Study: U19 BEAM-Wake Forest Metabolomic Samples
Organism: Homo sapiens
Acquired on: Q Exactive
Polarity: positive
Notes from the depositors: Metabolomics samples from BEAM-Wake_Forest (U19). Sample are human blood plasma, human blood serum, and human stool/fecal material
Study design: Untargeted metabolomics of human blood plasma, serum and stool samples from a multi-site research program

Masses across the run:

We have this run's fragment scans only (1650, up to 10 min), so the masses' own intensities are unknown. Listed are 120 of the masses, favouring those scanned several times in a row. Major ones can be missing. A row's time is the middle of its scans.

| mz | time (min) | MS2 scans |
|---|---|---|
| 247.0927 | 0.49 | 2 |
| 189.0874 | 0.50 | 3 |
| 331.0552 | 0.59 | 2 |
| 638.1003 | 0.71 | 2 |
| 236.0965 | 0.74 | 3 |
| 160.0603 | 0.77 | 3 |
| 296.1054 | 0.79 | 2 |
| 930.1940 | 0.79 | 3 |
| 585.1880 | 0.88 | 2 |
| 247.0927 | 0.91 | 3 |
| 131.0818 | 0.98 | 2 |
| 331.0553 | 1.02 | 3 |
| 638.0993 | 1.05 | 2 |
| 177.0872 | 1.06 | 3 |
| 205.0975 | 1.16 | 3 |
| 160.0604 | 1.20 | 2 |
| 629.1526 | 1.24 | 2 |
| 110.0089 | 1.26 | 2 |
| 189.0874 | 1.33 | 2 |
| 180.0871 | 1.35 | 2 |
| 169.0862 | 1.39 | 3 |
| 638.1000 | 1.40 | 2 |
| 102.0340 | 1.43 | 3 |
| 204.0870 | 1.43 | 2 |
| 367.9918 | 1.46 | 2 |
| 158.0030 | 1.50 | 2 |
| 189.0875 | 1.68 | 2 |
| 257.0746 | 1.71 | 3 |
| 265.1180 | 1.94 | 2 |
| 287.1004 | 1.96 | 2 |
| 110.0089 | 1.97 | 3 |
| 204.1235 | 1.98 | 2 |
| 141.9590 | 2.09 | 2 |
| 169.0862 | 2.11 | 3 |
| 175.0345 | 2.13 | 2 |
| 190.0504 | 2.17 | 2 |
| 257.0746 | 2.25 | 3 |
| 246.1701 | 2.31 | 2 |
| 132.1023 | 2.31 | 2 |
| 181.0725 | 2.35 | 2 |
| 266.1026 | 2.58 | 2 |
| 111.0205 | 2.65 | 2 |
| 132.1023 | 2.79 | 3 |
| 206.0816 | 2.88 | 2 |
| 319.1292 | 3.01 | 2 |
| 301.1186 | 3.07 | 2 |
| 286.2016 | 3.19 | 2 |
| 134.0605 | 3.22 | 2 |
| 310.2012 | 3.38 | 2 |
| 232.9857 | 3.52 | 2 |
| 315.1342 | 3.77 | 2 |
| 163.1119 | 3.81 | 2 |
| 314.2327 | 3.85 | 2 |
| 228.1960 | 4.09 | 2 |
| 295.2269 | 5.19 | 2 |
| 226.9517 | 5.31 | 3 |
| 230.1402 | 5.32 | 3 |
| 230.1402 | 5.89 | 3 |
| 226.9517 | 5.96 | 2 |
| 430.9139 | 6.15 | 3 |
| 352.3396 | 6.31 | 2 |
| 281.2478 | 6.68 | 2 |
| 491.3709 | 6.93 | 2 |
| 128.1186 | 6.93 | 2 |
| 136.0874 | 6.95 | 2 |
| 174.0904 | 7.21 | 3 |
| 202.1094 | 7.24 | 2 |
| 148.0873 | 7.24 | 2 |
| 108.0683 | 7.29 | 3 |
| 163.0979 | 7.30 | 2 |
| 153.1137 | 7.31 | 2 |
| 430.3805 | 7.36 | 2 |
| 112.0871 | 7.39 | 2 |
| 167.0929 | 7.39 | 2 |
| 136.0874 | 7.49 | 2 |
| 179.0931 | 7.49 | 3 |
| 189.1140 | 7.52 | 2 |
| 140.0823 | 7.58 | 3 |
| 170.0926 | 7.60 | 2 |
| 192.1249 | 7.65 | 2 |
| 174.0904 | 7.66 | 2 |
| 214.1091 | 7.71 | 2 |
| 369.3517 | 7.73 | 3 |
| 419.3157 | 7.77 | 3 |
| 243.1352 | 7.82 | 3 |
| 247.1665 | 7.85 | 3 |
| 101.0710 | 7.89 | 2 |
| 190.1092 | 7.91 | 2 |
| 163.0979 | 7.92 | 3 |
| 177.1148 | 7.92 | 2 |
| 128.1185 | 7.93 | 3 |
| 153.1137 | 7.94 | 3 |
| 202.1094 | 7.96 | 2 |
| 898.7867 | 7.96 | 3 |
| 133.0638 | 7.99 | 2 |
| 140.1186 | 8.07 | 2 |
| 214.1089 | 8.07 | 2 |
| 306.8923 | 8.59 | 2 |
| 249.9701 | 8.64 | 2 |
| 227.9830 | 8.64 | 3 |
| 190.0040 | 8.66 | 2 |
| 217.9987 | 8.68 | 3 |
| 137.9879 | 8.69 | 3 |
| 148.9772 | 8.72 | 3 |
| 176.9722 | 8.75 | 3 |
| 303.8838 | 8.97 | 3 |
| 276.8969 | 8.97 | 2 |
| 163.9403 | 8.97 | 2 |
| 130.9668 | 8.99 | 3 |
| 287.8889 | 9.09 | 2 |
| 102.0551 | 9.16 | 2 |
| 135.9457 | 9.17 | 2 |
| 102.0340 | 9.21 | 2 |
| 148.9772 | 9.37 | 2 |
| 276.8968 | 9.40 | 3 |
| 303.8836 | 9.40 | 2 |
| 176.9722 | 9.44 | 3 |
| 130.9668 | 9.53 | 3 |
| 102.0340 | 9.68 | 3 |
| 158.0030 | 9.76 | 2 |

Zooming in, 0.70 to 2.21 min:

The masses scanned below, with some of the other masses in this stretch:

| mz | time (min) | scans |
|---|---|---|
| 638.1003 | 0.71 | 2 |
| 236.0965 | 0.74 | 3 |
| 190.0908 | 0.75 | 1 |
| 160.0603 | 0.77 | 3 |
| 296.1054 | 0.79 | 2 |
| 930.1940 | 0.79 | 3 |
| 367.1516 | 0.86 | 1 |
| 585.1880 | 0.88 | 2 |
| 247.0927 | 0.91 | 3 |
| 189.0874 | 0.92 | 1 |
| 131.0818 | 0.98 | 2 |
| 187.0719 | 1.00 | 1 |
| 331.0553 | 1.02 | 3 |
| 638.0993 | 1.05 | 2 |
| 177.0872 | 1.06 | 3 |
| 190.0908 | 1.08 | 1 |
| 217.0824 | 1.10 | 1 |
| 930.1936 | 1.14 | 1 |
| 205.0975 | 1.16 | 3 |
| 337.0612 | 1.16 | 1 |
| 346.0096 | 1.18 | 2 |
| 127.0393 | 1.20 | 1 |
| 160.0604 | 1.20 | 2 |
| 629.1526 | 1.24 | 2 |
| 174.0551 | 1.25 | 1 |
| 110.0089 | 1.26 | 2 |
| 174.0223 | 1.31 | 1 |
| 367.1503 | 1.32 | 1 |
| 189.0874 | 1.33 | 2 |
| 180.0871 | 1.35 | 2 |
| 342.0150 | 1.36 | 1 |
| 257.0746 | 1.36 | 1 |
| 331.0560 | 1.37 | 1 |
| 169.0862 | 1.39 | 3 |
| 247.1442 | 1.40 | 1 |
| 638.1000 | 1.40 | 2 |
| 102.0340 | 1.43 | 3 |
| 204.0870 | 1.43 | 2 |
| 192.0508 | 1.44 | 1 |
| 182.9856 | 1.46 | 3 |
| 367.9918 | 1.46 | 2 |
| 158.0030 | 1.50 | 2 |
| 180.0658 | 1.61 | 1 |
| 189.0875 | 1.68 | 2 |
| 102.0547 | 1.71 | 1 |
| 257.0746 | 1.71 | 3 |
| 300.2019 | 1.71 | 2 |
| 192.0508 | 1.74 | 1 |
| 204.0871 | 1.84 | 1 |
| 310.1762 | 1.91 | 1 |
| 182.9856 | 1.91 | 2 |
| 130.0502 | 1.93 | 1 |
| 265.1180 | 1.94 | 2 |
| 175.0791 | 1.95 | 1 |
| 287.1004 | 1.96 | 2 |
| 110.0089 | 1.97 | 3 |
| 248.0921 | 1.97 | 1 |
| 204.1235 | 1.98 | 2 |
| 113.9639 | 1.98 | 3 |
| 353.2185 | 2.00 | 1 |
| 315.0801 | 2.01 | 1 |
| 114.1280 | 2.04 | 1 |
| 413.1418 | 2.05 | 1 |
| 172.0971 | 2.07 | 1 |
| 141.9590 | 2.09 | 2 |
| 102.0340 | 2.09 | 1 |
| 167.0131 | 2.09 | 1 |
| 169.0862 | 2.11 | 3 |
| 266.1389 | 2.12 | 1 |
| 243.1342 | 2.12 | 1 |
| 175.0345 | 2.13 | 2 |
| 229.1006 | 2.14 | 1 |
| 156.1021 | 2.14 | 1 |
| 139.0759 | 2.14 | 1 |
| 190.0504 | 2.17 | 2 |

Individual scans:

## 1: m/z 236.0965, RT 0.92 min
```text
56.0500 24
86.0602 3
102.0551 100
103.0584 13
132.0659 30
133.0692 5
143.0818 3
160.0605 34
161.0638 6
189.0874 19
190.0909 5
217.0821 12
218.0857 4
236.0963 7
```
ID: [M+H]+ of C8H14N2O6; best candidate, uncertain: Ethylenediaminetriacetic acid, O=C(O)CNCCN(CC(=O)O)CC(=O)O. Likely class: Carboxylic acids and derivatives. What was isolated is the M+1 isotope of that ion.

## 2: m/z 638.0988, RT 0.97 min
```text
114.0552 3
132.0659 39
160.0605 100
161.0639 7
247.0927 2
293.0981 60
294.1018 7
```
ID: Low-mass fragments fit 160.0605 C6H10NO4+, 132.0659 C5H10NO3+.

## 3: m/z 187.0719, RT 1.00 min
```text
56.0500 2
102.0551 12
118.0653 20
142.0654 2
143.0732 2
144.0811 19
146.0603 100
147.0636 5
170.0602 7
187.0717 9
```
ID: Tentative composition C7H11N2O4+. May be an in-source fragment. Much of the strong signal is not assigned to this ion.

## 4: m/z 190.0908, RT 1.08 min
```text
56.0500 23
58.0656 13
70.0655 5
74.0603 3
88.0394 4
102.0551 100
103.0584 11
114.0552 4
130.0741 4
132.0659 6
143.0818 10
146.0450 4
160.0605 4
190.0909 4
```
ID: Ion C7H13N2O4+, likely [M+H]+ of C7H12N2O4; structure open. Likely class: Carboxylic acids and derivatives. What was isolated is the M+1 isotope of that ion.

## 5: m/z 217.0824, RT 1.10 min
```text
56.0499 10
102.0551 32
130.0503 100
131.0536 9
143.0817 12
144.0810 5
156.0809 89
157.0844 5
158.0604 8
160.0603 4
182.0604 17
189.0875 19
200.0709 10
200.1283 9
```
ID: Ion C8H13N2O5+, likely [M+H]+ of C8H12N2O5; structure open. Likely class: Carboxylic acids and derivatives. This scan alone may not settle the call.
Possible structures (probability):
0.26 2-[4-(carboxymethyl)-3-oxopiperazin-1-yl]acetic acid, O=C(O)CN1CCN(CC(=O)O)C(=O)C1 as [M+H]+
0.17 Ethylenediaminetriacetic acid, O=C(O)CNCCN(CC(=O)O)CC(=O)O as [M+H-H2O]+
0.57 something else
Peak assignments:
m/z 56.0499 C3H6N+
m/z 102.0551 C4H8NO2+
m/z 130.0503 C5H8NO3+
m/z 143.0817 C6H11N2O2+
m/z 189.0875 C7H13N2O4+

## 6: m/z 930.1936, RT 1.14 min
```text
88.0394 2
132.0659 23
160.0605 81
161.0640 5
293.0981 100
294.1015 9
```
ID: Low-mass fragments fit 160.0605 C6H10NO4+, 132.0659 C5H10NO3+.

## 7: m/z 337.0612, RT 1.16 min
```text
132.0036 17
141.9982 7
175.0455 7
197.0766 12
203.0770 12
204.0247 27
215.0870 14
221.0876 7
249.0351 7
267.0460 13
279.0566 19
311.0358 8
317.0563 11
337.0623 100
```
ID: Mass differences fit HF to 317.0563.

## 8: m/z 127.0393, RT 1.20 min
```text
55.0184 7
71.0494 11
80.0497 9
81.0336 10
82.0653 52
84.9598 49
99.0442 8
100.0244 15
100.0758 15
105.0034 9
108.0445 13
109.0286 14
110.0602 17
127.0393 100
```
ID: Tentative composition C6H7O3+. This scan alone may not settle the call. Much of the strong signal is not assigned to this ion.

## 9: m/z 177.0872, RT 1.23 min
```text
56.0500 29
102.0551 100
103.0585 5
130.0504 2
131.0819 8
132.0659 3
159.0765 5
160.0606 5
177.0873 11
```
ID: Likely Ethylenediaminediacetic acid, O=C(O)CNCCNCC(=O)O (C6H12N2O4, [M+H]+). Likely class: Carboxylic acids and derivatives.
Possible structures for C6H12N2O4 [M+H]+ (probability):
0.72 Ethylenediaminediacetic acid, O=C(O)CNCCNCC(=O)O
0.11 2-[2-aminoethyl(carboxymethyl)amino]acetic acid, NCCN(CC(=O)O)CC(=O)O
0.17 something else
Peak assignments:
m/z 56.0500 C3H6N+
m/z 102.0551 C4H8NO2+ from *CCNCC(=O)O
m/z 131.0819 C5H11N2O2+
m/z 159.0765 C6H11N2O3+
m/z 160.0606 C6H10NO4+
m/z 177.0873 precursor

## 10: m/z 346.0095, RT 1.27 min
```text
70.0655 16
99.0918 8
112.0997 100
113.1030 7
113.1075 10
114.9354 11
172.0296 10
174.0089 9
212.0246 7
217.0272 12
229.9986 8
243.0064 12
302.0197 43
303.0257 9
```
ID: Mass differences fit CO2 to 302.0197. Low-mass fragments fit 113.1075 C6H13N2+, 99.0918 C5H11N2+, 70.0655 C4H8N+. Possible markers: 70.0655 (proline immonium).

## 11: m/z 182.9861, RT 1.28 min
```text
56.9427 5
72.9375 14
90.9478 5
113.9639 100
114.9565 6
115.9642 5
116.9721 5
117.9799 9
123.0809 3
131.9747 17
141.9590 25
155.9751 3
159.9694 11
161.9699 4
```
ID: Reads as inorganic or metal-containing ion.

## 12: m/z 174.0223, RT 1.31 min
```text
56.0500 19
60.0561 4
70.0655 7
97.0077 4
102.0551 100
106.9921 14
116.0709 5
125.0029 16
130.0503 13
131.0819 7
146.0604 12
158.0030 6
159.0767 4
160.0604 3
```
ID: The ion is C6H8NO3S+. This scan alone may not settle the call.
Possible structures for C6H7NO3S [M+H]+ (probability):
0.13 CC(=O)C1=NC(C(=O)O)CS1 (in silico)
0.09 7-oxo-4-thia-1-azabicyclo[3.2.0]heptane-2-carboxylic acid, O=C(O)C1CSC2CC(=O)N21
0.04 7-oxo-4-thia-1-azabicyclo[3.2.0]heptane-3-carboxylic acid, O=C(O)C1CN2C(=O)CC2S1
0.74 something else
Peak assignments:
m/z 56.0500 C3H6N+
m/z 70.0655 C4H8N+
m/z 102.0551 C4H8NO2+
m/z 130.0503 C5H8NO3+

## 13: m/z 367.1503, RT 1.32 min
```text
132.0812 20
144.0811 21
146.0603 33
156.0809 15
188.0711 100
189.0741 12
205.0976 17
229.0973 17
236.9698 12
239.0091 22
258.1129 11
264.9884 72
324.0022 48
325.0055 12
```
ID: [M+H]+ of C17H22N2O7; best candidate, uncertain: Tryptophan 2-C-mannoside, NC(Cc1c(C2OC(CO)C(O)C(O)C2O)[nH]c2ccccc12)C(=O)O.
Possible structures for C17H22N2O7 [M+H]+ (probability):
0.53 Tryptophan 2-C-mannoside, NC(Cc1c(C2OC(CO)C(O)C(O)C2O)[nH]c2ccccc12)C(=O)O
0.17 1-beta-D-Glucopyranosyl-L-tryptophan, NC(Cc1cn(C2OC(CO)C(O)C(O)C2O)c2ccccc12)C(=O)O
0.30 something else
Peak assignments:
m/z 132.0812 C9H10N+
m/z 144.0811 C10H10N+
m/z 146.0603 C9H8NO+
m/z 156.0809 C11H10N+
m/z 188.0711 C11H10NO2+
m/z 205.0976 C11H13N2O2+
m/z 229.0973 C13H13N2O2+
m/z 258.1129 C15H16NO3+

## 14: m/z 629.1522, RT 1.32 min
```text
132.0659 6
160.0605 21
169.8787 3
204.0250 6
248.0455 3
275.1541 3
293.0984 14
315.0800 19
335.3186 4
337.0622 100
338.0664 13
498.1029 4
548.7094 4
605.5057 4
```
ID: Low-mass fragments fit 160.0605 C6H10NO4+, 132.0659 C5H10NO3+.

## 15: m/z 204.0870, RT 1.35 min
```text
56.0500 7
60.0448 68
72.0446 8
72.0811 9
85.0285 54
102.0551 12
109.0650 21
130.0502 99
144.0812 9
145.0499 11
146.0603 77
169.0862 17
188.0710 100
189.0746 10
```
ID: Tentative composition C8H14NO5+. Another ion of the same compound would help confirm this.
Peak assignments:
m/z 56.0500 C3H6N+
m/z 60.0448 C2H6NO+
m/z 72.0446 C3H6NO+
m/z 72.0811 C4H10N+
m/z 85.0285 C4H5O2+
m/z 102.0551 C4H8NO2+
m/z 109.0650 C7H9O+
m/z 130.0502 C5H8NO3+
m/z 145.0499 C6H9O4+

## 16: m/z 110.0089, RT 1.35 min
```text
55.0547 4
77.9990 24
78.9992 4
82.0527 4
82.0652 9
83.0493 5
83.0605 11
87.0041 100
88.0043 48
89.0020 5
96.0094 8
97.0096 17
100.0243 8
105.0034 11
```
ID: Likely magnesium adduct ion: MgC3H4NO2+. This scan alone may not settle the call.

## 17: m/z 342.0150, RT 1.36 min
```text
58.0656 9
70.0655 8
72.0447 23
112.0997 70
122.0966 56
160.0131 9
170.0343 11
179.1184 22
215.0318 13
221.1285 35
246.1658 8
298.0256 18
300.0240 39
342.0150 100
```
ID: Mass differences fit CO2 to 298.0256. Low-mass fragments fit 122.0966 C8H12N+, 72.0447 C3H6NO+, 70.0655 C4H8N+, 58.0656 C3H8N+.

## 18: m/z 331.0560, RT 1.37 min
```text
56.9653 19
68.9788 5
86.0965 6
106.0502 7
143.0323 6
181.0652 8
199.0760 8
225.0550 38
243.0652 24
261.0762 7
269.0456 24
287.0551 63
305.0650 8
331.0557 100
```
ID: Formula candidates: C15H11N2O7+ 0.64. If right, neutral C15H10N2O7, [M+H]+. Under C15H11N2O7+: peaks explained: 243.0652 C14H11O4+, 225.0550 C14H9O3+, 199.0760 C13H11O2+, 181.0652 C13H9O+.

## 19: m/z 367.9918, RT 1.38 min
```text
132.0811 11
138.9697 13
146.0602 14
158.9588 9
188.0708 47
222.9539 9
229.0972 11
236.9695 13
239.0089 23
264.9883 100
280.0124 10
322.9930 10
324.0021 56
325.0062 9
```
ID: Reads as metal adduct ion. This scan alone may not settle the call.

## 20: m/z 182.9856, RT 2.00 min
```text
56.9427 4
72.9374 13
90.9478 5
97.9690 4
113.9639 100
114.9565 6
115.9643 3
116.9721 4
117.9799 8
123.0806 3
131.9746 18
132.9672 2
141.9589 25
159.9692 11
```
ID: Reads as inorganic or metal-containing ion.

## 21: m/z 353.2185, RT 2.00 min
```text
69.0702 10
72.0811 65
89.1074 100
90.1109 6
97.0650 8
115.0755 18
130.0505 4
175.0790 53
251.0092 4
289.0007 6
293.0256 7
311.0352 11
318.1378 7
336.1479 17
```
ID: Tentative composition C17H29N4O4+. Another ion of the same compound would help confirm this.
Peak assignments:
m/z 69.0702 C5H9+
m/z 72.0811 C4H10N+
m/z 89.1074 C4H13N2+
m/z 97.0650 C6H9O+
m/z 115.0755 C6H11O2+
m/z 130.0505 C5H8NO3+

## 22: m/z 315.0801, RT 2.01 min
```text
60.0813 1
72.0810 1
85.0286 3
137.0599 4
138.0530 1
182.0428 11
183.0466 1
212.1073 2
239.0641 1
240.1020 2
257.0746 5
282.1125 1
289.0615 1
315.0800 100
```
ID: Likely EDTA, O=C(O)CN(CCN(CC(=O)O)CC(=O)O)CC(=O)O (C10H16N2O8, [M+Na]+). Likely class: Carboxylic acids and derivatives.
Possible structures for C10H16N2O8 [M+Na]+ (probability):
0.72 EDTA, O=C(O)CN(CCN(CC(=O)O)CC(=O)O)CC(=O)O
0.07 C=C(OO)N(CCN(CC(=O)O)CC(=O)O)C(=C)OO
0.06 O=CC(O)N(CCN(CC(=O)O)CC(=O)O)CC(=O)O
0.04 O=COCN(CCN(CC(=O)O)CC(=O)O)CC(=O)O
0.11 something else
Peak assignments:
m/z 60.0813 C3H10N+
m/z 72.0810 C4H10N+
m/z 85.0286 C4H5O2+
m/z 137.0599 C8H9O2+
m/z 138.0530 C5H9NNaO2+
m/z 182.0428 C6H9NNaO4+
m/z 239.0641 C8H12N2NaO5+
m/z 257.0746 C8H14N2NaO6+
m/z 315.0800 precursor

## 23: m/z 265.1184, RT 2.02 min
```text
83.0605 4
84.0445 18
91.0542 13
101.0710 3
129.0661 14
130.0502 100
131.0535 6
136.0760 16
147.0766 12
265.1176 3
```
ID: Neutral formula C13H16N2O4 ([M+H]+); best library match Phenylacetylglutamine, SMILES NC(=O)CCC(NC(=O)Cc1ccccc1)C(=O)O. Class: Carboxylic acids and derivatives.
Peak assignments:
m/z 83.0605 C4H7N2+
m/z 84.0445 C4H6NO+
m/z 91.0542 C7H7+ benzyl/tropylium
m/z 101.0710 C4H9N2O+
m/z 129.0661 C5H9N2O2+
m/z 130.0502 C5H8NO3+ from *C(CCC(N)=O)C(=O)O
m/z 136.0760 C8H10NO+ from *NC(=O)Cc1ccccc1
m/z 147.0766 C5H11N2O3+ from *NC(CCC(N)=O)C(=O)O
m/z 265.1176 precursor

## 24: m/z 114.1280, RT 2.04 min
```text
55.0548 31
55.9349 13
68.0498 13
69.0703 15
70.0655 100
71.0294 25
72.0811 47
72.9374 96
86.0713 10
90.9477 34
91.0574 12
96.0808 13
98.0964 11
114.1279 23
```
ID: Ion C7H16N+, likely [M+H]+ of C7H15N; structure open.

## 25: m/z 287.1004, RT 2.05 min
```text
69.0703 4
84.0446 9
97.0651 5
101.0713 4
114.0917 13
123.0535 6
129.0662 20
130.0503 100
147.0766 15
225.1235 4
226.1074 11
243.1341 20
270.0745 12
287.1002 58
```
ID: Elutes with scan 23, and the two masses fit one molecule, C13H16N2O4, as [M+H]+ there and [M+Na]+ here. Likely Phenylacetylglutamine, NC(=O)CCC(NC(=O)Cc1ccccc1)C(=O)O or a close isomer (C13H16N2O4, [M+Na]+). Likely class: Carboxylic acids and derivatives.
Possible structures for C13H16N2O4 [M+Na]+ (probability):
0.43 Phenylacetylglutamine, NC(=O)CCC(NC(=O)Cc1ccccc1)C(=O)O
0.10 5-amino-2-[(3-methylbenzoyl)amino]-5-oxopentanoic acid, Cc1cccc(C(=O)NC(CCC(N)=O)C(=O)O)c1
0.08 5-amino-2-[(4-methylbenzoyl)amino]-5-oxopentanoic acid, Cc1ccc(C(=O)NC(CCC(N)=O)C(=O)O)cc1 (in silico)
0.39 something else
Peak assignments:
m/z 84.0446 C4H6NO+
m/z 97.0651 C6H9O+
m/z 101.0713 C4H9N2O+
m/z 114.0917 C6H12NO+
m/z 123.0535 C4H8N2NaO+
m/z 129.0662 C5H9N2O2+
m/z 130.0503 C5H8NO3+
m/z 147.0766 C5H11N2O3+
m/z 270.0745 C13H13NNaO4+
m/z 287.1002 precursor

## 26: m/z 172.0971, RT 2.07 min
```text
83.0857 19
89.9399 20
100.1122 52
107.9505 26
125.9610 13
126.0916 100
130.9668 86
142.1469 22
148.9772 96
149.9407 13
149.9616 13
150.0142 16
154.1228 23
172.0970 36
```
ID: Ion C8H14NO3+, likely [M+H]+ of C8H13NO3; structure open. Much of the strong signal is not assigned to this ion.

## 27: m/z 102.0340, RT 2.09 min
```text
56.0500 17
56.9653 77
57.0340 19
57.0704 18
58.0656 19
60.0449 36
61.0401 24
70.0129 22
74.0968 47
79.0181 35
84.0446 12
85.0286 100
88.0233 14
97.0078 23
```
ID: Unassigned.

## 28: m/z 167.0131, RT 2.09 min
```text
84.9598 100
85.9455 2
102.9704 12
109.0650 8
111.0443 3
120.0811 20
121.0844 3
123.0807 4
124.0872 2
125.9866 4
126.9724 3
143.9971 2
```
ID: Likely calcium adduct ion: CaC5H7N2O2+.

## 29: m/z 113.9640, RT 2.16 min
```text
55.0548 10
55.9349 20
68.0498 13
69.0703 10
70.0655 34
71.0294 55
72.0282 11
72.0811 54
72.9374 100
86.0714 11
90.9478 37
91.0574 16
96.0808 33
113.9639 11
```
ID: Likely iron adduct ion: FeC2H4NO+. This scan alone may not settle the call.

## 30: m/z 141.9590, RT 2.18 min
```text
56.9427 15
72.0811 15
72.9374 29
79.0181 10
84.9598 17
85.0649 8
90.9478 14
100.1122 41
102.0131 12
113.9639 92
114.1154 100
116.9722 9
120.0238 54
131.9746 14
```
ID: Likely iron adduct ion: FeC3H4NO2+.

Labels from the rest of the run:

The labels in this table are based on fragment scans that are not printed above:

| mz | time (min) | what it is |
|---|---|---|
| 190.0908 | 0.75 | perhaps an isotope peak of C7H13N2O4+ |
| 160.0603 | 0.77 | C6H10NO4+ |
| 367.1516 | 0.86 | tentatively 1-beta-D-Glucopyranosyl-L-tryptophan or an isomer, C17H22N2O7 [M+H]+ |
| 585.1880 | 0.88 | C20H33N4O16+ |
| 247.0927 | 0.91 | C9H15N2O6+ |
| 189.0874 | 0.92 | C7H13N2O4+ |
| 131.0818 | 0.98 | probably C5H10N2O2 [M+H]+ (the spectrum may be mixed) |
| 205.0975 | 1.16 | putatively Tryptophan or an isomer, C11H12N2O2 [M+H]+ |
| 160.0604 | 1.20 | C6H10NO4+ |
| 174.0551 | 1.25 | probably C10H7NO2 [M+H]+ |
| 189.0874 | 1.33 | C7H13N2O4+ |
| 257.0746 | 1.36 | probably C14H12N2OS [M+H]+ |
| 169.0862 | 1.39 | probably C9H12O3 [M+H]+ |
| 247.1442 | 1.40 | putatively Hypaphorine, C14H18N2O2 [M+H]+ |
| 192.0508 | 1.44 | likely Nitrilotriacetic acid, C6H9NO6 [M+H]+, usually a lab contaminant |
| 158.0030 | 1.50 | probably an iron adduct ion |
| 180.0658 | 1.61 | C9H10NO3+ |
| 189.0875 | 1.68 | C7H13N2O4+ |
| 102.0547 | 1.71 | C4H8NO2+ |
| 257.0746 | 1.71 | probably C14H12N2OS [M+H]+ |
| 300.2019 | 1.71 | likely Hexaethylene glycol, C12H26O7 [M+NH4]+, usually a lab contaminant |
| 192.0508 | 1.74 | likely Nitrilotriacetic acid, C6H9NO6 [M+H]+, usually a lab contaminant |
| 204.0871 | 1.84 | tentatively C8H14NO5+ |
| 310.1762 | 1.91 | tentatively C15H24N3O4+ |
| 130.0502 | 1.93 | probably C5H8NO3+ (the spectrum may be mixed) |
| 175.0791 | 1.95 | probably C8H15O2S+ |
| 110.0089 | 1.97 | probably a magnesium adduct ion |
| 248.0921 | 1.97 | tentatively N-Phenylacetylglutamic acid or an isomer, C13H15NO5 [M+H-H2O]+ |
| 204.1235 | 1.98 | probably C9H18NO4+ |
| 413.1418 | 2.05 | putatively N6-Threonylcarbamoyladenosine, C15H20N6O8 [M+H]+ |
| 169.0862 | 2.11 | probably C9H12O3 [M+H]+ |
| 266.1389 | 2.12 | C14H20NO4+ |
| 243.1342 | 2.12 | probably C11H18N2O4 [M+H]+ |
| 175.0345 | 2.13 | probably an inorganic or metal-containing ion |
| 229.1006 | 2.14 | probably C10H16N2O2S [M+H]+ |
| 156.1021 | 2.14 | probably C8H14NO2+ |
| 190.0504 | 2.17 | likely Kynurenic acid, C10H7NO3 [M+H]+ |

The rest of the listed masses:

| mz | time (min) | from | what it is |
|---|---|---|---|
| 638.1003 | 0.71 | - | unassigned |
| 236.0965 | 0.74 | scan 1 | perhaps an isotope peak of C8H15N2O6+ |
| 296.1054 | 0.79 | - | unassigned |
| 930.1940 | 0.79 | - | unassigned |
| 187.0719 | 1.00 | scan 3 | tentatively C7H11N2O4+ (the spectrum may be mixed) |
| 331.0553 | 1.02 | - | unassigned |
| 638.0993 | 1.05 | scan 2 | unassigned |
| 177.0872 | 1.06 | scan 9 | likely Ethylenediaminediacetic acid, C6H12N2O4 [M+H]+ |
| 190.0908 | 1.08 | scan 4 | perhaps an isotope peak of C7H13N2O4+ |
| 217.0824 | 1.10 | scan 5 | probably C8H12N2O5 [M+H]+ |
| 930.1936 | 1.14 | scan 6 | unassigned |
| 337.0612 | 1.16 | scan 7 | unassigned |
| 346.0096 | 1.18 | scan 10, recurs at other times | unassigned (perhaps background, or a peak's tail) |
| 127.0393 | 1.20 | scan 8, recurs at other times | tentatively C6H7O3+ (the spectrum may be mixed) (perhaps background, or a peak's tail) |
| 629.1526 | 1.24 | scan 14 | unassigned |
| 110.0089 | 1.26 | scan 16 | probably a magnesium adduct ion |
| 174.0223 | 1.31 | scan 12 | probably C6H8NO3S+ |
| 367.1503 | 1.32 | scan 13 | tentatively Tryptophan 2-C-mannoside, C17H22N2O7 [M+H]+ |
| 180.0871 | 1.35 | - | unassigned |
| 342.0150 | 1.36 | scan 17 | unassigned |
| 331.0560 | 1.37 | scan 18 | unassigned |
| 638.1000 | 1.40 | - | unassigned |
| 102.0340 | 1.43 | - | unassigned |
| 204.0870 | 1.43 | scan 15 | tentatively C8H14NO5+ |
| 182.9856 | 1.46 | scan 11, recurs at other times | probably an inorganic or metal-containing ion (perhaps background, or a peak's tail) |
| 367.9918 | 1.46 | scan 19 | probably a metal adduct ion |
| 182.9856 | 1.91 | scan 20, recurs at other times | probably an inorganic or metal-containing ion (perhaps background, or a peak's tail) |
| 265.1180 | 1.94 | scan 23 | putatively Phenylacetylglutamine, C13H16N2O4 [M+H]+ |
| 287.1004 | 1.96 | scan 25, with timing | probably [M+Na]+ of the molecule that gives 265.1180 (putatively Phenylacetylglutamine) |
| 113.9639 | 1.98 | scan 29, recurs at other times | probably an iron adduct ion (perhaps background, or a peak's tail) |
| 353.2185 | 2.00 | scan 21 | tentatively C17H29N4O4+ |
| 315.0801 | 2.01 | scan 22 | likely EDTA, C10H16N2O8 [M+Na]+, usually a lab contaminant |
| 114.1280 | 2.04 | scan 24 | probably C7H15N [M+H]+ |
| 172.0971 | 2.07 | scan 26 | probably C8H13NO3 [M+H]+ (the spectrum may be mixed) |
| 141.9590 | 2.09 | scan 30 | probably an iron adduct ion |
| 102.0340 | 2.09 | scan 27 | unassigned |
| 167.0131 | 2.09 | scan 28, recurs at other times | probably a calcium adduct ion (perhaps background, or a peak's tail) |
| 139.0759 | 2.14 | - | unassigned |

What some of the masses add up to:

- At 1.94 min, 2 masses probably come from one molecule, putatively Phenylacetylglutamine (C13H16N2O4): 265.1180 [M+H]+ and 287.1004 [M+Na]+.